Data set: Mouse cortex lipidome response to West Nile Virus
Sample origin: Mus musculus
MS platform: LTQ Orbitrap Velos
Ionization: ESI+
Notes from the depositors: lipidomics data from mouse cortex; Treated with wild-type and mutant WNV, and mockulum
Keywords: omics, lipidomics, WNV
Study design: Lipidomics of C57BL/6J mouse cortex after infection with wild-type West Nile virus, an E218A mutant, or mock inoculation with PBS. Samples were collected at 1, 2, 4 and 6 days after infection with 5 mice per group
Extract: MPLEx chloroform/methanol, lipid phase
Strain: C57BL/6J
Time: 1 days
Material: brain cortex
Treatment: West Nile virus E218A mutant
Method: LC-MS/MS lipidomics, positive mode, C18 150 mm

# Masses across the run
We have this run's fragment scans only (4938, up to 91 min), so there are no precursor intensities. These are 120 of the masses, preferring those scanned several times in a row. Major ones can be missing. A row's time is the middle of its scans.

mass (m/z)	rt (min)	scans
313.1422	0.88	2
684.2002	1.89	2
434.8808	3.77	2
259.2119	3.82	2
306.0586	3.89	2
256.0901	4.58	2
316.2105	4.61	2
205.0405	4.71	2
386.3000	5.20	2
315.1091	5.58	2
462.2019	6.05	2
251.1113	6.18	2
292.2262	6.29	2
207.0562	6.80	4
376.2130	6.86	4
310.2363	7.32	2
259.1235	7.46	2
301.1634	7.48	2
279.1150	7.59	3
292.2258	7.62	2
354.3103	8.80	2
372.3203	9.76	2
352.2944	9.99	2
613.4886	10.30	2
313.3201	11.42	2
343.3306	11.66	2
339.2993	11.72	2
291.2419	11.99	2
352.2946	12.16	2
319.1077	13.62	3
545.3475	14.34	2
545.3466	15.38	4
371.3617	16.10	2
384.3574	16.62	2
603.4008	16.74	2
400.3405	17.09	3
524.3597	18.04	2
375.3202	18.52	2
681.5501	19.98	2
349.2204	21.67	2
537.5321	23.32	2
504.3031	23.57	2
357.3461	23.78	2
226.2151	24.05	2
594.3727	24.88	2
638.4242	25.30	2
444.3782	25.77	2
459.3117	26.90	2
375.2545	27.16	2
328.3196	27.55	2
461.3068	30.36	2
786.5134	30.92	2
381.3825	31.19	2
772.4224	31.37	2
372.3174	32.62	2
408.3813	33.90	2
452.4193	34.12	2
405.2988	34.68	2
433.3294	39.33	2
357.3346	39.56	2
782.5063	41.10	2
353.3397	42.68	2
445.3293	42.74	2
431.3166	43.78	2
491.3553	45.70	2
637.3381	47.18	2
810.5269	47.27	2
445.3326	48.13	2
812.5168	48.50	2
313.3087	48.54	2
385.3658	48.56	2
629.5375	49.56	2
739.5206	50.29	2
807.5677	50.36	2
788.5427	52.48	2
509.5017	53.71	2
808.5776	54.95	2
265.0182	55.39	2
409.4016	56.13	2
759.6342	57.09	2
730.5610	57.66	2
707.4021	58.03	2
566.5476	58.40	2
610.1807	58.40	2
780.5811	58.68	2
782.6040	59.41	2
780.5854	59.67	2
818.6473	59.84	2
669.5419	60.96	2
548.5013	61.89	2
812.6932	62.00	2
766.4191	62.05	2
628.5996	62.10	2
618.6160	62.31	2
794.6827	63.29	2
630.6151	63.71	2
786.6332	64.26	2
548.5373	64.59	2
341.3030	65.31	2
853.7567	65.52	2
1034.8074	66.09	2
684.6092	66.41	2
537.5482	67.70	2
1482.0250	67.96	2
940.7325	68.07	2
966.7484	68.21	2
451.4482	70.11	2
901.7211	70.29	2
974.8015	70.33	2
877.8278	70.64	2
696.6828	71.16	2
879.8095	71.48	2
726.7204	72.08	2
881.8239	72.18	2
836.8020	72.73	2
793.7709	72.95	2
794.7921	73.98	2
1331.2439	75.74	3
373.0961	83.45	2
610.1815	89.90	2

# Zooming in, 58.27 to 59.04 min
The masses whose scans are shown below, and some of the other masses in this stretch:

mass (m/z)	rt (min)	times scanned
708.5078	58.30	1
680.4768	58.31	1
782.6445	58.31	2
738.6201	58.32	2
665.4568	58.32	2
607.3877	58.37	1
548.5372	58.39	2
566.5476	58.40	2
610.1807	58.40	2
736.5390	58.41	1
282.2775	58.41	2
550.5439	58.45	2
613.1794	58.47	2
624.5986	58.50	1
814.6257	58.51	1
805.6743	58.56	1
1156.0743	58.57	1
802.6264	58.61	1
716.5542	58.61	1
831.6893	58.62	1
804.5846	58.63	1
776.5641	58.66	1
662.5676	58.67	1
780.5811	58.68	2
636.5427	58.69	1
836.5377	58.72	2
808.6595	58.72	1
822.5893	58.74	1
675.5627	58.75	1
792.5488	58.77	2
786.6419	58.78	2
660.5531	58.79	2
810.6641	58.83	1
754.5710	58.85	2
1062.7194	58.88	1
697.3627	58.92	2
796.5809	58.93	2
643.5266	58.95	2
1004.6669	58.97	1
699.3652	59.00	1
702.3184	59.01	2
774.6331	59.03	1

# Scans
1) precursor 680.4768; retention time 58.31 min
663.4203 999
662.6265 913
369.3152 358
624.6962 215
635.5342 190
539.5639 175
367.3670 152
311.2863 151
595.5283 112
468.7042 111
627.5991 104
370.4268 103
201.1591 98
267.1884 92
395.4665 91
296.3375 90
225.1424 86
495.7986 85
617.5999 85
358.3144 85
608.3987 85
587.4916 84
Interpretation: Best ion formula, uncertain: C42H67NO4P+. Another ion of the same compound would help confirm this. Some main peaks are unassigned, so the spectrum may be mixed.

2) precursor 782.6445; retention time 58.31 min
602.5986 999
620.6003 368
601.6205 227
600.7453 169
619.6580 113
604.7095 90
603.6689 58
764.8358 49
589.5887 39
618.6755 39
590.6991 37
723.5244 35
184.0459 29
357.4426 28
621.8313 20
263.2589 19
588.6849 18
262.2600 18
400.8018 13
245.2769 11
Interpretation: Likely the lipid HexCer 40:2;O2 (C46H87NO8, [M+H]+). This scan alone may not settle the call. (p = 0.83)

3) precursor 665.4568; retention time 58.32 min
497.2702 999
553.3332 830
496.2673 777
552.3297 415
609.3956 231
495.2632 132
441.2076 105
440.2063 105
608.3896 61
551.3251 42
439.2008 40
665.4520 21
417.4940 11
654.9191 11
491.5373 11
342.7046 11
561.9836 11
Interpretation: Neutral losses: C4H8 to 609.3956. Best ion formula, uncertain: C42H64O4P+. What was isolated is the M+2 isotope of that ion.

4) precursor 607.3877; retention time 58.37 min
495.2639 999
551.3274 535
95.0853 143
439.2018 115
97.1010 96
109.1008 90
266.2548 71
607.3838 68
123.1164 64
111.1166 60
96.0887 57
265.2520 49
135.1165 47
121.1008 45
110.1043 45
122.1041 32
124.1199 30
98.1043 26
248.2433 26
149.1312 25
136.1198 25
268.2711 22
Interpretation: Neutral losses: C4H8 to 551.3274. Assigned product ions: 551.3274 C34H48O4P+, 495.2639 C30H40O4P+, 95.0853 C7H11+. Likely formula C38H55O4P ([M+H]+, ion C38H56O4P+). (p = 0.81).
Possible structures for C38H55O4P [M+H]+ (probability): CC(C)(C)c1ccc(OP(=O)(Oc2ccc(C(C)(C)C)cc2C(C)(C)C)Oc2ccc(C(C)(C)C)cc2C(C)(C)C)cc1 (in silico) 15%; (2-tert-butylphenyl) bis(2,4-ditert-butylphenyl) phosphate, CC(C)(C)c1ccc(OP(=O)(Oc2ccccc2C(C)(C)C)Oc2ccc(C(C)(C)C)cc2C(C)(C)C)c(C(C)(C)C)c1 6%; none of these 79%

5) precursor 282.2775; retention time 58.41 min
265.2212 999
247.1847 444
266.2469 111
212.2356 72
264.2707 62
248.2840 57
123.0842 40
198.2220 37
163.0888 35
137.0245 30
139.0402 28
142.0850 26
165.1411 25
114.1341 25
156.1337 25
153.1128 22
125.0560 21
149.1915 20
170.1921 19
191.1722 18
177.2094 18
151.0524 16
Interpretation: Best ion formula, uncertain: C18H36NO+. Some main peaks are unassigned, so the spectrum may be mixed.

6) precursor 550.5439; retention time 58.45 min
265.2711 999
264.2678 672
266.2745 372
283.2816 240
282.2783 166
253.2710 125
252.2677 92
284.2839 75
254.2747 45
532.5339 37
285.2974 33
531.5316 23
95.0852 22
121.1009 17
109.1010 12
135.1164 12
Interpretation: Ion formula C36H70NO2+; adduct and structure open. What was isolated is the M+2 isotope of that ion.

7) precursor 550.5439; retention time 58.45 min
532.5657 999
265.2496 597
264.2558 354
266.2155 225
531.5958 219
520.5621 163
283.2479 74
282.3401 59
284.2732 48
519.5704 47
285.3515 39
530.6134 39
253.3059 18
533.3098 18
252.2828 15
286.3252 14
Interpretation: Best ion formula, uncertain: C36H70NO2+. What was isolated is the M+2 isotope of that ion.

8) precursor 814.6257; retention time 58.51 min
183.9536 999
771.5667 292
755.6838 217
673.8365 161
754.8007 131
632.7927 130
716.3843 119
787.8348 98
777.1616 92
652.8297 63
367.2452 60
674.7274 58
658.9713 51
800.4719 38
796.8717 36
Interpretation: Best ion formula, uncertain: C46H89NO8P+. This scan alone may not settle the call. Some main peaks are unassigned, so the spectrum may be mixed.

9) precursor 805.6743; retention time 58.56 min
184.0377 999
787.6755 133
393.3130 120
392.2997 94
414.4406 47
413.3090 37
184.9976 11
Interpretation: Best ion formula, uncertain: C45H94N2O7P+. This scan alone may not settle the call.

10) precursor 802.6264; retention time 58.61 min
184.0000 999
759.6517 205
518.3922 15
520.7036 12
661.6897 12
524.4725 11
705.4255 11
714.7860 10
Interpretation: A weak lead: PE 40:1, C45H88NO8P, [M+H]+. (p = 0.56)

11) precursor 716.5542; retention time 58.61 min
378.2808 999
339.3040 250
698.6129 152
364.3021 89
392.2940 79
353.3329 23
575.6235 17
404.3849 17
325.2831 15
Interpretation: Best ion formula, uncertain: C40H79NO7P+. This scan alone may not settle the call.

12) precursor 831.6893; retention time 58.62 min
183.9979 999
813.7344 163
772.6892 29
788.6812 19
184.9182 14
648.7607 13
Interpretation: Best ion formula, uncertain: C47H96N2O7P+. This scan alone may not settle the call. Some main peaks are unassigned, so the spectrum may be mixed.

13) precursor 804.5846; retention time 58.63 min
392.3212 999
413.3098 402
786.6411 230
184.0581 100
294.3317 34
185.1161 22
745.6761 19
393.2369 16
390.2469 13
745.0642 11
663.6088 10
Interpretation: Best ion formula, uncertain: C47H83NO7P+. This scan alone may not settle the call. (p = 0.70)

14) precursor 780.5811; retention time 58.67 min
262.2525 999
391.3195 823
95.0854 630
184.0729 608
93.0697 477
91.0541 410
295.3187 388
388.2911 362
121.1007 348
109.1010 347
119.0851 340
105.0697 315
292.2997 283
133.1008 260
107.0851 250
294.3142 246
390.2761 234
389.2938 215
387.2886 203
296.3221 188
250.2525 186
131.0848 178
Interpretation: Low-mass fragments fit 121.1007 C9H13+, 109.1010 C8H13+, 95.0854 C7H11+, 93.0697 C7H9+, 91.0541 C7H7+. Commonly read as 91.0541 (benzyl or tropylium), though other structures fit. No formula scored well. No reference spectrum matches.

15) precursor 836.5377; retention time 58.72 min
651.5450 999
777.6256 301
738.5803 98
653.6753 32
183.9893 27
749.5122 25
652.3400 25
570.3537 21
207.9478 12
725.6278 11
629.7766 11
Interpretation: Ion formula C46H79NO10P+; adduct and structure open. (p = 0.96) Likely class: Glycerophospholipids. This scan alone may not settle the call.

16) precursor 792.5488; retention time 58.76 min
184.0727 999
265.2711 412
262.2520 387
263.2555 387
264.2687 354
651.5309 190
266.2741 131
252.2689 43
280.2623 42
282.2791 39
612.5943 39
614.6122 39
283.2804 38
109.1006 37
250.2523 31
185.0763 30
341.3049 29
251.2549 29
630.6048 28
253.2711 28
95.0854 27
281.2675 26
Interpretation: Neutral losses: C2H8NO4P to 651.5309. Peaks explained: 262.2520 C18H32N+, 184.0727 C5H15NO4P+. Best ion formula, uncertain: C45H79NO8P+. (p = 0.52)

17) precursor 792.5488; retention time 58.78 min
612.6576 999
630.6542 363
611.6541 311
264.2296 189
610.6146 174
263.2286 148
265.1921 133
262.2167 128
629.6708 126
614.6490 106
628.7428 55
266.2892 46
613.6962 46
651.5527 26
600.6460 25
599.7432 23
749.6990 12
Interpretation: Best ion formula, uncertain: C45H79NO8P+. This scan alone may not settle the call. Some main peaks are unassigned, so the spectrum may be mixed.

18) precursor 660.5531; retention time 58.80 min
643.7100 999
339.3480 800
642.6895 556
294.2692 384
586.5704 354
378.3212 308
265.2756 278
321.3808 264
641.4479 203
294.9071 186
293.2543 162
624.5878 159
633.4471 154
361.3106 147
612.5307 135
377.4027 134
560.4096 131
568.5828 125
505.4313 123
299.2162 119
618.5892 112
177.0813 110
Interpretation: Ion formula C41H74NO5+; adduct and structure open. This scan alone may not settle the call.

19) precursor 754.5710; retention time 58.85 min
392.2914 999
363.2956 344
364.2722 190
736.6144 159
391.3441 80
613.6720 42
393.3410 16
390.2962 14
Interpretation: Best ion formula, uncertain: C43H81NO7P+. (p = 0.75)

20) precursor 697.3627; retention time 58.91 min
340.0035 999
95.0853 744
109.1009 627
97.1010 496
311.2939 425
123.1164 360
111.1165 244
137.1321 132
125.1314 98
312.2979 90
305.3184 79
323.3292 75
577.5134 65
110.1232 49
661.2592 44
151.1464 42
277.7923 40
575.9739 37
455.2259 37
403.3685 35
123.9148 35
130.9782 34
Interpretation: Low-mass fragments fit 123.1164 C9H15+, 111.1165 C8H15+, 109.1009 C8H13+, 97.1010 C7H13+, 95.0853 C7H11+. No formula scored well. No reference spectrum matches.

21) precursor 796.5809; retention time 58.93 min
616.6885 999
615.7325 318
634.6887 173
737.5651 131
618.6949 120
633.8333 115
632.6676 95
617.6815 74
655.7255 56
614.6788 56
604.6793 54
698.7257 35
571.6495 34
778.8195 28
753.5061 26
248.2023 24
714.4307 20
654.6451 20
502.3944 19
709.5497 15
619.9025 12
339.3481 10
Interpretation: Ion formula C45H83NO8P+; adduct and structure open. This scan alone may not settle the call. Some main peaks are unassigned, so the spectrum may be mixed.

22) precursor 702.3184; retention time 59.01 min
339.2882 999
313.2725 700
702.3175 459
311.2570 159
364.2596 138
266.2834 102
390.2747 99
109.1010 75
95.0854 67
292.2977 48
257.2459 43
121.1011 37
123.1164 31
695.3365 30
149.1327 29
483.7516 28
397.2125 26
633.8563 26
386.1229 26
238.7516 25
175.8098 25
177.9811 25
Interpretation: Low-mass fragments fit 109.1010 C8H13+, 95.0854 C7H11+. No formula scored well. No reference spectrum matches.

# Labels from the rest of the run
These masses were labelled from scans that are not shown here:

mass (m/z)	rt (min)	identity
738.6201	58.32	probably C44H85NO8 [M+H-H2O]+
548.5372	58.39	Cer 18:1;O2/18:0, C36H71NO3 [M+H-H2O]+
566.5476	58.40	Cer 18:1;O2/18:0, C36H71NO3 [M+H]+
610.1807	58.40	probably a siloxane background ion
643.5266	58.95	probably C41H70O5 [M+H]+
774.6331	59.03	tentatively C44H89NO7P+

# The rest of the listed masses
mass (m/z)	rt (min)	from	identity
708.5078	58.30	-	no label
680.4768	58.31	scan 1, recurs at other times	tentatively C42H67NO4P+ (the spectrum may be mixed) (perhaps background, or a peak's tail)
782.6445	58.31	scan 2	likely HexCer 40:2;O2, C46H87NO8 [M+H]+
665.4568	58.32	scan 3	perhaps an isotope peak of C42H64O4P+
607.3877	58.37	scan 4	probably C38H55O4P [M+H]+
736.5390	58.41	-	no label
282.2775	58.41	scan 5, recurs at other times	tentatively C18H36NO+ (the spectrum may be mixed) (perhaps background, or a peak's tail)
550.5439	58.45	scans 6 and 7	perhaps an isotope peak of C36H70NO2+
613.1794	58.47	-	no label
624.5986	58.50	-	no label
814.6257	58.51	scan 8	tentatively C46H89NO8P+ (the spectrum may be mixed)
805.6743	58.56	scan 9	tentatively C45H94N2O7P+
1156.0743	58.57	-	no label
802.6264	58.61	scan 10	tentatively PE 40:1, C45H88NO8P [M+H]+
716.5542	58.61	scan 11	tentatively C40H79NO7P+
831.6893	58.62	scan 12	tentatively C47H96N2O7P+ (the spectrum may be mixed)
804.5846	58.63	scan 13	tentatively C47H83NO7P+
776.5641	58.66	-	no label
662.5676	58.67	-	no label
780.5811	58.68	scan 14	no label
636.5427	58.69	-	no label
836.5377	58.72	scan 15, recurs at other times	probably C46H79NO10P+ (perhaps background, or a peak's tail)
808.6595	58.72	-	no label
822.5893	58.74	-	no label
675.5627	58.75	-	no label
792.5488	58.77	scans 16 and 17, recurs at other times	tentatively C45H79NO8P+ (perhaps background, or a peak's tail)
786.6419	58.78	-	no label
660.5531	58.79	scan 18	probably C41H74NO5+
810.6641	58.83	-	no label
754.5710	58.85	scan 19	tentatively C43H81NO7P+
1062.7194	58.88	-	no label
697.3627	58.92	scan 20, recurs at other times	no label (perhaps background, or a peak's tail)
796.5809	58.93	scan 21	probably C45H83NO8P+ (the spectrum may be mixed)
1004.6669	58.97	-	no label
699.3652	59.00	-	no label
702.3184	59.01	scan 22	no label